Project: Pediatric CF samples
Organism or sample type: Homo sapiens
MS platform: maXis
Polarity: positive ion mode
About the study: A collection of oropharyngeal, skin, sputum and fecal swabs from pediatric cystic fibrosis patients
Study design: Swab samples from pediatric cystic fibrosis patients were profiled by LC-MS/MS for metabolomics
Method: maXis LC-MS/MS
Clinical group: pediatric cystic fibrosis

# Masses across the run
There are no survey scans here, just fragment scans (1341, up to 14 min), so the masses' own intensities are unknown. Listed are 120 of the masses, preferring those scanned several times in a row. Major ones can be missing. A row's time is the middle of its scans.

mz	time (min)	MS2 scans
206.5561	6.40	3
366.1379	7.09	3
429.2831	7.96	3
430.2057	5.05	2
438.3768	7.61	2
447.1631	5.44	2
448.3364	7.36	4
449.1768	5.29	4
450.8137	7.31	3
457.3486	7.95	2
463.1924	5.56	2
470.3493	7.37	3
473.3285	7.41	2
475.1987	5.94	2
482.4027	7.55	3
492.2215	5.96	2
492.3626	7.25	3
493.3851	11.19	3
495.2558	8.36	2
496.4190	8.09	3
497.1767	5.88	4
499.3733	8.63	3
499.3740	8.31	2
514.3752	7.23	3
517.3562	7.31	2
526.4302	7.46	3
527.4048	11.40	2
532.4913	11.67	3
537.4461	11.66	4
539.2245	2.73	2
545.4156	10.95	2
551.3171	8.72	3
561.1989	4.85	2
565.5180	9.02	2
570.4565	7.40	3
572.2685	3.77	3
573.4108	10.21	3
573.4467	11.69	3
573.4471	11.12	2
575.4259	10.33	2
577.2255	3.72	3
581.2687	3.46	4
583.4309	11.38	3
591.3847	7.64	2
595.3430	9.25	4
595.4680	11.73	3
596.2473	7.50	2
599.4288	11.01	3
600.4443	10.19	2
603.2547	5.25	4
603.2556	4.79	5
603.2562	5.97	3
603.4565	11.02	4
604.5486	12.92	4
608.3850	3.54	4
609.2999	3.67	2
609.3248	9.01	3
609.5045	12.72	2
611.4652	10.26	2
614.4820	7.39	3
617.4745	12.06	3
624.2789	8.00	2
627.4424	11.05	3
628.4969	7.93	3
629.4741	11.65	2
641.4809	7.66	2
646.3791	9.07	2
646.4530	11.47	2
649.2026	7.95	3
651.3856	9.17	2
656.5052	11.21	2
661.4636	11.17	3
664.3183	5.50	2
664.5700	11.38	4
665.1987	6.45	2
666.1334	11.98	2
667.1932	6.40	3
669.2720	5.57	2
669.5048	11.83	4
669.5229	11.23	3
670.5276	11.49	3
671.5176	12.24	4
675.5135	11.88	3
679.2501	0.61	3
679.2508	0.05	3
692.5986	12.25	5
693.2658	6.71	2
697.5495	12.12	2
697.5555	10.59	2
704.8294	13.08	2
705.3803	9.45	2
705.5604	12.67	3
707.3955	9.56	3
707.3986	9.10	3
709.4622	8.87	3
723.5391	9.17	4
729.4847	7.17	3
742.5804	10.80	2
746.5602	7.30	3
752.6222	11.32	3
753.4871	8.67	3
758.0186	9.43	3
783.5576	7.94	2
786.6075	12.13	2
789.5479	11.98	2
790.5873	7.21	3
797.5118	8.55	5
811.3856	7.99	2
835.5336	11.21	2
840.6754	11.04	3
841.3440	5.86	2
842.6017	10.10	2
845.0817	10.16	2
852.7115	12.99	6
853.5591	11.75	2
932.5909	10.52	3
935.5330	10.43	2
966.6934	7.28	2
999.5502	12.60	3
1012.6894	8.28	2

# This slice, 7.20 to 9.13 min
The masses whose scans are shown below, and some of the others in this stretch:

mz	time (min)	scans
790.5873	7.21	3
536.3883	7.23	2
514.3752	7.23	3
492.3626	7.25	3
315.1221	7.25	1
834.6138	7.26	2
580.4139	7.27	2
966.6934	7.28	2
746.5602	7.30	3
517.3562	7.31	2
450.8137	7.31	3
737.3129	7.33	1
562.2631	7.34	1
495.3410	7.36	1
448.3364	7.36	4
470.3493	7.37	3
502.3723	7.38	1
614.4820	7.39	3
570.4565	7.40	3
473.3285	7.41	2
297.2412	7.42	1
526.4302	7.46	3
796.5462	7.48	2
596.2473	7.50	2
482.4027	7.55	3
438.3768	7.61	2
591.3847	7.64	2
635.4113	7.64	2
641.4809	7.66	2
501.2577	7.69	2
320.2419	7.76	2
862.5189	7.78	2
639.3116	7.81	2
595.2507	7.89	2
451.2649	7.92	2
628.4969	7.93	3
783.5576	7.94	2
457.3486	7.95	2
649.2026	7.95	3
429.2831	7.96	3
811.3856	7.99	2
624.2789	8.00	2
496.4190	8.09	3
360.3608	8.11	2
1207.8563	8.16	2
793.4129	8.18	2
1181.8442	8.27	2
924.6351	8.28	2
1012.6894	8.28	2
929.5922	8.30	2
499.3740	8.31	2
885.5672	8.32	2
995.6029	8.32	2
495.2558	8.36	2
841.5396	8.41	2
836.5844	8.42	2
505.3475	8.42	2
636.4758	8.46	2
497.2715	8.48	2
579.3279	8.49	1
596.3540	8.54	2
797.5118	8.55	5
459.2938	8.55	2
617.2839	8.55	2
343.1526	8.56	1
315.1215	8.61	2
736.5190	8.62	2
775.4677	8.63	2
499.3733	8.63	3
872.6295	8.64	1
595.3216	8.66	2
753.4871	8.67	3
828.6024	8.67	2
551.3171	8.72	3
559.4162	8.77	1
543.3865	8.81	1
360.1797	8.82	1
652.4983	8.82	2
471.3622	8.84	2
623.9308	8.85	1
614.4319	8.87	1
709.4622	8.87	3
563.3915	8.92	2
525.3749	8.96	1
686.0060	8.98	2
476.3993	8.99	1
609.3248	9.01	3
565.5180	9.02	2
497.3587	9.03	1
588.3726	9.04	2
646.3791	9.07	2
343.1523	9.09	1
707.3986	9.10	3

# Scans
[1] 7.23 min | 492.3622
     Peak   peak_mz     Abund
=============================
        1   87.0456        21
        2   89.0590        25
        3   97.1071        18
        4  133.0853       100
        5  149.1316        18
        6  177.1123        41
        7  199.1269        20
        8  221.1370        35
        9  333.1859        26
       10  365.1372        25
Low-mass fragments fit 149.1316 C11H17+, 89.0590 C4H9O2+. Possible markers: 89.0590 (polyethylene glycol unit).

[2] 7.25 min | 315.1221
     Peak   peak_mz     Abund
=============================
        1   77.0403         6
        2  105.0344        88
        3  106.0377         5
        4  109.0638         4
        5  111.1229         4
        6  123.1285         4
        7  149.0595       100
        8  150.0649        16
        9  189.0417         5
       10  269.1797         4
Ion formula C18H19O5+; adduct and structure open. This scan alone may not settle the call.

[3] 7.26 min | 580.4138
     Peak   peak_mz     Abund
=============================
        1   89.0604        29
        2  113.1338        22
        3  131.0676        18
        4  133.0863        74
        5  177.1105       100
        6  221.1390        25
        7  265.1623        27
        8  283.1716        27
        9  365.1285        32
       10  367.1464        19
Low-mass fragments fit 133.0863 C6H13O3+. Possible markers: 133.0863 (polyethylene glycol unit).

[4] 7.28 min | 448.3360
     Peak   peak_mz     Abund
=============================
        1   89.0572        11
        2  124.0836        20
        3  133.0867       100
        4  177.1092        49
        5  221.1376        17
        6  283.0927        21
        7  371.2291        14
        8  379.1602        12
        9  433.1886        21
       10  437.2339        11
Unassigned.

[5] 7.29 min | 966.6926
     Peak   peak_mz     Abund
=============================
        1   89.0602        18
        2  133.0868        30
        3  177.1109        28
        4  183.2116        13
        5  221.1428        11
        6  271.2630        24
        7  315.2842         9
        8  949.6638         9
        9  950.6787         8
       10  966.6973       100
Neutral losses: NH3 to 949.6638. Low-mass fragments fit 89.0602 C4H9O2+. Possible markers: 89.0602 (polyethylene glycol unit).

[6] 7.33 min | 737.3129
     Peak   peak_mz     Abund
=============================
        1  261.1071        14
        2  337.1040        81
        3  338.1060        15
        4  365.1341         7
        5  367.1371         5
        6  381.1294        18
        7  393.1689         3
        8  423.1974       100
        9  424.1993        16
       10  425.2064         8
No confident match or formula.

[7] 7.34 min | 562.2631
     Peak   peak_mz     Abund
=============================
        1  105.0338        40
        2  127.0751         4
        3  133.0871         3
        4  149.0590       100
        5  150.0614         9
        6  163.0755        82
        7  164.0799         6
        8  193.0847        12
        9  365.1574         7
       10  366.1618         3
C29H40NO10+; most likely C29H36O10 as [M+NH4]+. No structure assigned.
Annotated peaks: 365.1574 C19H25O7+ | 193.0847 C11H13O3+ | 163.0755 C10H11O2+ | 149.0590 C9H9O2+ | 127.0751 C7H11O2+ | 105.0338 C7H5O+

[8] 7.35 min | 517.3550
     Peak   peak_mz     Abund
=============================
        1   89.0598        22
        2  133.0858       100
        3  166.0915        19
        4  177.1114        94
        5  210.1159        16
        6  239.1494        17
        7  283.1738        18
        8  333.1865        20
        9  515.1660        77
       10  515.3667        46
Low-mass fragments fit 133.0858 C6H13O3+, 89.0598 C4H9O2+. Possible markers: 133.0858 (polyethylene glycol unit), 89.0598 (polyethylene glycol unit).

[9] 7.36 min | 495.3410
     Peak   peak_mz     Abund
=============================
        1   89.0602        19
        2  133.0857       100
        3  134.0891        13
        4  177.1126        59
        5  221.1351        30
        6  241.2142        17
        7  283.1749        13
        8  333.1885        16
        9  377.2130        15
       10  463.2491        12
Low-mass fragments fit 133.0857 C6H13O3+, 89.0602 C4H9O2+. Possible markers: 133.0857 (polyethylene glycol unit), 89.0602 (polyethylene glycol unit).

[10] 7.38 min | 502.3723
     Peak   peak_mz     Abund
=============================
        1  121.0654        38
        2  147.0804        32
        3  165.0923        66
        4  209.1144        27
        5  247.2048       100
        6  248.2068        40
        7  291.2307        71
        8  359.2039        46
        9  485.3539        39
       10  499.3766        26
Ion formula C27H52NO7+; adduct and structure open.

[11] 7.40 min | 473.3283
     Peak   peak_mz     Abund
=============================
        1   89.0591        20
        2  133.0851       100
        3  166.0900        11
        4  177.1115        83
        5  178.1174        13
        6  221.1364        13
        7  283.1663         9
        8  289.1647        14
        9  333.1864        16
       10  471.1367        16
Low-mass fragments fit 89.0591 C4H9O2+. Possible markers: 89.0591 (polyethylene glycol unit).

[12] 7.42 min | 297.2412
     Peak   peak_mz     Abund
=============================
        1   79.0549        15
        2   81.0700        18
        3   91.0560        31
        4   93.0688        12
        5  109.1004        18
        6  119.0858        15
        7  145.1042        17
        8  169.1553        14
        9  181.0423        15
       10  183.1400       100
Ion formula probably C18H33O3+. Some main peaks are unassigned, so the spectrum may be mixed.

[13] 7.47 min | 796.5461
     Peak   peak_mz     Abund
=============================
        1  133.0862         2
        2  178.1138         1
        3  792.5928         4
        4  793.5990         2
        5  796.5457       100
Ion formula probably C44H79NO9P+. This scan alone may not settle the call.

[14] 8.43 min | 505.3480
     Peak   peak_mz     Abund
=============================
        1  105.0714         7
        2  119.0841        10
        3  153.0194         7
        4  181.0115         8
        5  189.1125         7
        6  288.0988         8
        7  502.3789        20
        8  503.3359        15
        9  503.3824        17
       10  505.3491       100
Ion formula probably C30H49O6+. This scan alone may not settle the call.

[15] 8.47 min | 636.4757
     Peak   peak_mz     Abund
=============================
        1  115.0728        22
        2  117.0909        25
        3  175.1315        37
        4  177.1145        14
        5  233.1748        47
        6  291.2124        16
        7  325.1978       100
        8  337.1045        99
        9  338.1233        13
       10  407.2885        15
Low-mass fragments fit 117.0909 C6H13O2+.

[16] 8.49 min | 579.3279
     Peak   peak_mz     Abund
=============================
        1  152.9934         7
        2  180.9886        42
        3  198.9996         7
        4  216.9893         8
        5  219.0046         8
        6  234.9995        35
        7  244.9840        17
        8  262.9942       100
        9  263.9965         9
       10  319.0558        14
C28H52O10P+; most likely C28H51O10P as [M+H]+. No structure assigned.
Annotated peaks: 262.9942 C8H8O8P+ | 244.9840 C8H6O7P+ | 234.9995 C7H8O7P+ | 219.0046 C7H8O6P+ | 216.9893 C7H6O6P+ | 198.9996 C4H8O7P+ | 180.9886 C4H6O6P+ | 152.9934 C3H6O5P+
Possible structures for C28H51O10P [M+H]+ (probability): CCCCOC(=O)CC(C(=O)OCCCC)P(=O)(OCCCC)C(CC(=O)OCCCC)C(=O)OCCCC (in silico), p=0.18 | other, p=0.82

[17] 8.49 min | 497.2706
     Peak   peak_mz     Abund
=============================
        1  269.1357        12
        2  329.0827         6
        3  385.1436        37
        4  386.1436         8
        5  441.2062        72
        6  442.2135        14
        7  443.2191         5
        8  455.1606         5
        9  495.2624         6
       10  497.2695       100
Ion formula probably C24H42NaO9+.
Annotated peaks: 441.2062 C20H34NaO9+ (loss of C4H8) | 329.0827 C12H18NaO9+ | 269.1357 C12H22NaO5+

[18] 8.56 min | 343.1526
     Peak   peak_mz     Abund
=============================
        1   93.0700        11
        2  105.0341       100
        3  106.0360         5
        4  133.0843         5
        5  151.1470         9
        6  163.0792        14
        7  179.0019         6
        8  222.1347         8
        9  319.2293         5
Tentatively Di(propylene glycol) dibenzoate, CC(COCC(C)OC(=O)c1ccccc1)OC(=O)c1ccccc1 (C20H22O5, [M+H]+).
Annotated peaks: 105.0341 C7H5O+ | 93.0700 C7H9+
Possible structures for C20H22O5 [M+H]+ (probability): Di(propylene glycol) dibenzoate, CC(COCC(C)OC(=O)c1ccccc1)OC(=O)c1ccccc1, p=0.57 | 2-(2-benzoyloxypropoxy)propyl benzoate, CC(COC(=O)c1ccccc1)OCC(C)OC(=O)c1ccccc1, p=0.12 | 3-(2-benzoyloxypropoxy)propyl benzoate, CC(COCCCOC(=O)c1ccccc1)OC(=O)c1ccccc1, p=0.10 | other, p=0.21

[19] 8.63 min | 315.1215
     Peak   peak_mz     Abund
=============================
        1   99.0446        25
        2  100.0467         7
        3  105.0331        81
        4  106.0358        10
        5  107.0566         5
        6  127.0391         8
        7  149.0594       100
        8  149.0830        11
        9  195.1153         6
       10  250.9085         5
[M+H]+ of C18H18O5; a weak lead is Diethylene glycol dibenzoate, O=C(OCCOCCOC(=O)c1ccccc1)c1ccccc1 or something close to it.
Annotated peaks: 195.1153 C15H15+ | 149.0594 C9H9O2+ | 127.0391 C6H7O3+ | 105.0331 C7H5O+ | 99.0446 C5H7O2+
Possible structures for C18H18O5 [M+H]+ (probability): Diethylene glycol dibenzoate, O=C(OCCOCCOC(=O)c1ccccc1)c1ccccc1, p=0.40 | other, p=0.60

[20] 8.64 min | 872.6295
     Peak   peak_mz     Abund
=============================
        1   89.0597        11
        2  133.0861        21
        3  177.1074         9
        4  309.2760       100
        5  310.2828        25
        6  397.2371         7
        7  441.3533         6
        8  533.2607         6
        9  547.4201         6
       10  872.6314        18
Ion formula probably C44H90NO15+. This scan alone may not settle the call.

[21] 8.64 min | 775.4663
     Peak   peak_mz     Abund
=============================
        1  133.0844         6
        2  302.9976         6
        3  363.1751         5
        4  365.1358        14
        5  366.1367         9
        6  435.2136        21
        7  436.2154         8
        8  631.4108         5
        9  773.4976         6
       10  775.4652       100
No confident match or formula.

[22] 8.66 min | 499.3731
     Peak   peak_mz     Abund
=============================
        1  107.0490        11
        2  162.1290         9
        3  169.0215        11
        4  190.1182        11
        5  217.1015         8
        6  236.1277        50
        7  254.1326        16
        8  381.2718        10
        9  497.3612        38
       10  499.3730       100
Ion formula probably C30H52NaO4+. This scan alone may not settle the call.

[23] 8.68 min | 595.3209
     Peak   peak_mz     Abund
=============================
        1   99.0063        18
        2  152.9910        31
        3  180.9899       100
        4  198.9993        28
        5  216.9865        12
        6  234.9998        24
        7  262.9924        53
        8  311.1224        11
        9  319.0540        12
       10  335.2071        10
Not annotated.

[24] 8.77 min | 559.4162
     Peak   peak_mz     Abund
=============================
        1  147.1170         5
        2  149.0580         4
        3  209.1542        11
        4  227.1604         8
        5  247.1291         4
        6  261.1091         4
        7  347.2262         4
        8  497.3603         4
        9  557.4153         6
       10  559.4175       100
Low-mass fragments fit 147.1170 C11H15+.

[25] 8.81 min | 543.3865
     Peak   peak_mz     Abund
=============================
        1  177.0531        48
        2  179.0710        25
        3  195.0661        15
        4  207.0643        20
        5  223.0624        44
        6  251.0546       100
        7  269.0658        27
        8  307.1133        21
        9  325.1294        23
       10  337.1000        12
Ion formula probably C28H56NaO8+. Another ion of the same compound would help confirm this.

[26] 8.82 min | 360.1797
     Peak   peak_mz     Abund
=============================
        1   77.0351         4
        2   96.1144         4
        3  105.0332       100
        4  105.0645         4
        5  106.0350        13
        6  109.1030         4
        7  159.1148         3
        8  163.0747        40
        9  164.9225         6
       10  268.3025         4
[M+NH4]+ of C20H22O5; a weak lead is Di(propylene glycol) dibenzoate, CC(COCC(C)OC(=O)c1ccccc1)OC(=O)c1ccccc1 or something close to it. Another ion of the same compound would help confirm this.
Annotated peaks: 163.0747 C10H11O2+ | 105.0332 C7H5O+

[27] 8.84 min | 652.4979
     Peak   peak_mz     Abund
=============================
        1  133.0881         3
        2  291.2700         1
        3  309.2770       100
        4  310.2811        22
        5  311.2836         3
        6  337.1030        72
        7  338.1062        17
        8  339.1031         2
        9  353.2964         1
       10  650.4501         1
[M+NH4]+ of C34H66O10; a weak lead is CCCCCCCCC=CCCCCCCCC(=O)OCCOCCOCCOCCOCCOCCOCCOCCO or something close to it.

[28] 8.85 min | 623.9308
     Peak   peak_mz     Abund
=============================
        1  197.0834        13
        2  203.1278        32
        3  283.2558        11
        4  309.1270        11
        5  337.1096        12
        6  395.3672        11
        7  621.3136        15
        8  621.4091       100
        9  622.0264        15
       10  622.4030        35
Not annotated.

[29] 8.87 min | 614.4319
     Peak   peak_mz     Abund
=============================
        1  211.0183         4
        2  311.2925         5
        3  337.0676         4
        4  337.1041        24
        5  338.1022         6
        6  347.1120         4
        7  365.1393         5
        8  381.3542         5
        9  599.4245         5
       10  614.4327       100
No annotation.

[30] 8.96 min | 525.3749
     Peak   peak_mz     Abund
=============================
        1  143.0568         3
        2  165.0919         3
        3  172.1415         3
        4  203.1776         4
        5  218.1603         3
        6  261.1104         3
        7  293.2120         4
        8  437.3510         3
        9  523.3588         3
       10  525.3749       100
Ion formula probably C28H54NaO7+. Another ion of the same compound would help confirm this.

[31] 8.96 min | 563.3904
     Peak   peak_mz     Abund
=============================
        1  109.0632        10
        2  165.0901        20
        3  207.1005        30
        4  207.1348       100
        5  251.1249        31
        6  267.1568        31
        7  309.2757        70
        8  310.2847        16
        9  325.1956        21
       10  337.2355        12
No confident match or formula.

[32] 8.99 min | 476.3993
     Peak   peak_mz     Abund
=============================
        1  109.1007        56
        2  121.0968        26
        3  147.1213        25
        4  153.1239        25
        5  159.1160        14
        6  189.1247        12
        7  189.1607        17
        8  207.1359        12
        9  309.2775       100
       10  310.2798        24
Low-mass fragments fit 159.1160 C12H15+, 121.0968 C4H13N2O2+, 109.1007 C8H13+.

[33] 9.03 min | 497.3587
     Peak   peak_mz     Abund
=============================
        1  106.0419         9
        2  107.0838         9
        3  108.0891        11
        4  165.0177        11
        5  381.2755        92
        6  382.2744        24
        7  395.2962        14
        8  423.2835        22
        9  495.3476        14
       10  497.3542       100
Unknown.

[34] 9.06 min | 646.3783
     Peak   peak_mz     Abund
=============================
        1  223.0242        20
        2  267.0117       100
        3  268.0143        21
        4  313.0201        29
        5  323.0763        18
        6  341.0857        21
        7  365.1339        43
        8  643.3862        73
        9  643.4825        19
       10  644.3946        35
No confident match or formula.

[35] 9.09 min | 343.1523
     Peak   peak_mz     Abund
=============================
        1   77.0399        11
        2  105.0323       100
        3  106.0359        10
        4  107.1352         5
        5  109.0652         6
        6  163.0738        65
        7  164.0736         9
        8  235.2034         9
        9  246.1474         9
Tentatively Di(propylene glycol) dibenzoate, CC(COCC(C)OC(=O)c1ccccc1)OC(=O)c1ccccc1 (C20H22O5, [M+H]+). Class: Benzene and substituted derivatives. This scan alone may not settle the call.
Annotated peaks: 109.0652 C7H9O+ | 105.0323 C7H5O+
Possible structures for C20H22O5 [M+H]+ (probability): Di(propylene glycol) dibenzoate, CC(COCC(C)OC(=O)c1ccccc1)OC(=O)c1ccccc1, p=0.57 | 2-(2-benzoyloxypropoxy)propyl benzoate, CC(COC(=O)c1ccccc1)OCC(C)OC(=O)c1ccccc1, p=0.13 | 3-(3-benzoyloxypropoxy)propyl benzoate, O=C(OCCCOCCCOC(=O)c1ccccc1)c1ccccc1, p=0.10 | 2-(1-benzoyloxypropan-2-yloxy)propyl benzoate, CC(COC(=O)c1ccccc1)OC(C)COC(=O)c1ccccc1, p=0.05 | other, p=0.15

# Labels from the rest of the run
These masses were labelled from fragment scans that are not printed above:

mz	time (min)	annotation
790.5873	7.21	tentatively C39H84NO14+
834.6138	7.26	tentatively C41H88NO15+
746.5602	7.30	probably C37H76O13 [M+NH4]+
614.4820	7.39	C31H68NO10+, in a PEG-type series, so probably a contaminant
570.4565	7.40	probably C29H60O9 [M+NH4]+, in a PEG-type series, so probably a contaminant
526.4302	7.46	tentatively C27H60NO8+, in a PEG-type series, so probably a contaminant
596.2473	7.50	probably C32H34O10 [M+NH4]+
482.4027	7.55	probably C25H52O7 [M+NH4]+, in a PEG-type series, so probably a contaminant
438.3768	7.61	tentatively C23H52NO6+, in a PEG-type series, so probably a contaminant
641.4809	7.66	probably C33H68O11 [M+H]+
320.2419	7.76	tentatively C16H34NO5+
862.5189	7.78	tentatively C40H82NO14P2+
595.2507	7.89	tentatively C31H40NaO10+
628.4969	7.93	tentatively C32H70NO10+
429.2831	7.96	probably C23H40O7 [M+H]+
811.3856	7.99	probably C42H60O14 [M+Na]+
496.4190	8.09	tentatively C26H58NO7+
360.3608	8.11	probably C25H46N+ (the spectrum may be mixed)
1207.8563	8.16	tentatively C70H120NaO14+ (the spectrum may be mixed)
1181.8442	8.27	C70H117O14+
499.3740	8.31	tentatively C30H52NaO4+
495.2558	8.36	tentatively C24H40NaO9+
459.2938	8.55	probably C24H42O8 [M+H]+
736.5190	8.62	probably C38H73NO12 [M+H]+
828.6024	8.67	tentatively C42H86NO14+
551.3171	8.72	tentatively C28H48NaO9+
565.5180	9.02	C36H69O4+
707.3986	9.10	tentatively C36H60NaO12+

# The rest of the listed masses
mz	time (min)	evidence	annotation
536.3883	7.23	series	likely a PEG-type polymer or detergent, in a series with steps of C2H4O
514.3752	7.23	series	likely a PEG-type polymer or detergent, in a series with steps of C2H4O
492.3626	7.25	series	likely a PEG-type polymer or detergent, in a series with steps of C2H4O
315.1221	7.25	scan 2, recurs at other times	probably C18H19O5+ (perhaps background, or a peak's tail)
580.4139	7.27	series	likely a PEG-type polymer or detergent, in a series with steps of C2H4O
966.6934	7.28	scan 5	unlabelled
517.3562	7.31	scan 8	unlabelled
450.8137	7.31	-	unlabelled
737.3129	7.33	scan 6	unlabelled
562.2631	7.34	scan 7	probably C29H36O10 [M+NH4]+
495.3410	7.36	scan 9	unlabelled
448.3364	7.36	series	likely a PEG-type polymer or detergent, in a series with steps of C2H4O
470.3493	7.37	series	likely a PEG-type polymer or detergent, in a series with steps of C2H4O
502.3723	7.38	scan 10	probably C27H52NO7+
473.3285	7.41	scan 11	unlabelled
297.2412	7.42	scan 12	tentatively C18H33O3+ (the spectrum may be mixed)
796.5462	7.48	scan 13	tentatively C44H79NO9P+
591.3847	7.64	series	likely a PEG-type polymer or detergent, in a series with steps of C2H4O
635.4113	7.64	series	likely a PEG-type polymer or detergent, in a series with steps of C2H4O
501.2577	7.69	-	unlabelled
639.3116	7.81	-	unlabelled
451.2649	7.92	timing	probably [M+Na]+ of the molecule that gives 429.2831 (C23H40O7)
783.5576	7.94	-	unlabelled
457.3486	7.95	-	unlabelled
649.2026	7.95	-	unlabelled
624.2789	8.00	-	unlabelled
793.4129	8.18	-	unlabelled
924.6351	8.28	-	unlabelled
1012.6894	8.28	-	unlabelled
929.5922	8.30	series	likely a PEG-type polymer or detergent, in a series with steps of C2H4O
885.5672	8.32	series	likely a PEG-type polymer or detergent, in a series with steps of C2H4O
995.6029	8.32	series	likely a PEG-type polymer or detergent, in a series with steps of C2H4O
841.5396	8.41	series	likely a PEG-type polymer or detergent, in a series with steps of C2H4O
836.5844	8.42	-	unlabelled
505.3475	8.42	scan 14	tentatively C30H49O6+
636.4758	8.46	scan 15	unlabelled
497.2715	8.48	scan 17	tentatively C24H42NaO9+
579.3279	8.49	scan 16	probably C28H51O10P [M+H]+
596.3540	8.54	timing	probably [M+NH4]+ of the molecule that gives 579.3279 (C28H51O10P)
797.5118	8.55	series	likely a PEG-type polymer or detergent, in a series with steps of C2H4O
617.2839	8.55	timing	probably [M+K]+ of the molecule that gives 579.3279 (C28H51O10P)
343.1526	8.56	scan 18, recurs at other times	tentatively Di(propylene glycol) dibenzoate, C20H22O5 [M+H]+, usually a lab contaminant (perhaps background, or a peak's tail)
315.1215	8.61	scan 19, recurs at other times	tentatively Diethylene glycol dibenzoate or an isomer, C18H18O5 [M+H]+, usually a lab contaminant (perhaps background, or a peak's tail)
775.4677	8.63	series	likely a PEG-type polymer or detergent, in a series with steps of C2H4O
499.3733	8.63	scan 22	tentatively C30H52NaO4+
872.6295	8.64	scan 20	tentatively C44H90NO15+
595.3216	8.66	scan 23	unlabelled
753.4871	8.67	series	likely a PEG-type polymer or detergent, in a series with steps of C2H4O
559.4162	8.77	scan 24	unlabelled
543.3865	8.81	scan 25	tentatively C28H56NaO8+
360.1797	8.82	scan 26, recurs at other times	tentatively Di(propylene glycol) dibenzoate or an isomer, C20H22O5 [M+NH4]+, usually a lab contaminant (perhaps background, or a peak's tail)
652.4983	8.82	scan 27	tentatively CCCCCCCCC=CCCCCCCCC(=O)OCCOCCOCCOCCOCCOCCOCCOCCO or an isomer, C34H66O10 [M+NH4]+, usually a lab contaminant
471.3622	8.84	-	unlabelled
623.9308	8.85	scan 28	unlabelled
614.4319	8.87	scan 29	unlabelled
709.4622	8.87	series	likely a PEG-type polymer or detergent, in a series with steps of C2H4O
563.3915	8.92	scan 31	unlabelled
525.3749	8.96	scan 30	tentatively C28H54NaO7+
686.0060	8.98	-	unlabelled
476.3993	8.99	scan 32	unlabelled
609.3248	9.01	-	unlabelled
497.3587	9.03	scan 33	unlabelled
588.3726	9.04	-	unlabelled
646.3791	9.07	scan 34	unlabelled
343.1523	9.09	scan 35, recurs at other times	tentatively Di(propylene glycol) dibenzoate, C20H22O5 [M+H]+, usually a lab contaminant (perhaps background, or a peak's tail)

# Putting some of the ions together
- At 7.96 min, 2 masses probably come from one molecule, C23H40O7: 429.2831 [M+H]+ and 451.2649 [M+Na]+.
- At 8.49 min, 3 masses probably come from one molecule, C28H51O10P: 579.3279 [M+H]+, 596.3540 [M+NH4]+ and 617.2839 [M+K]+.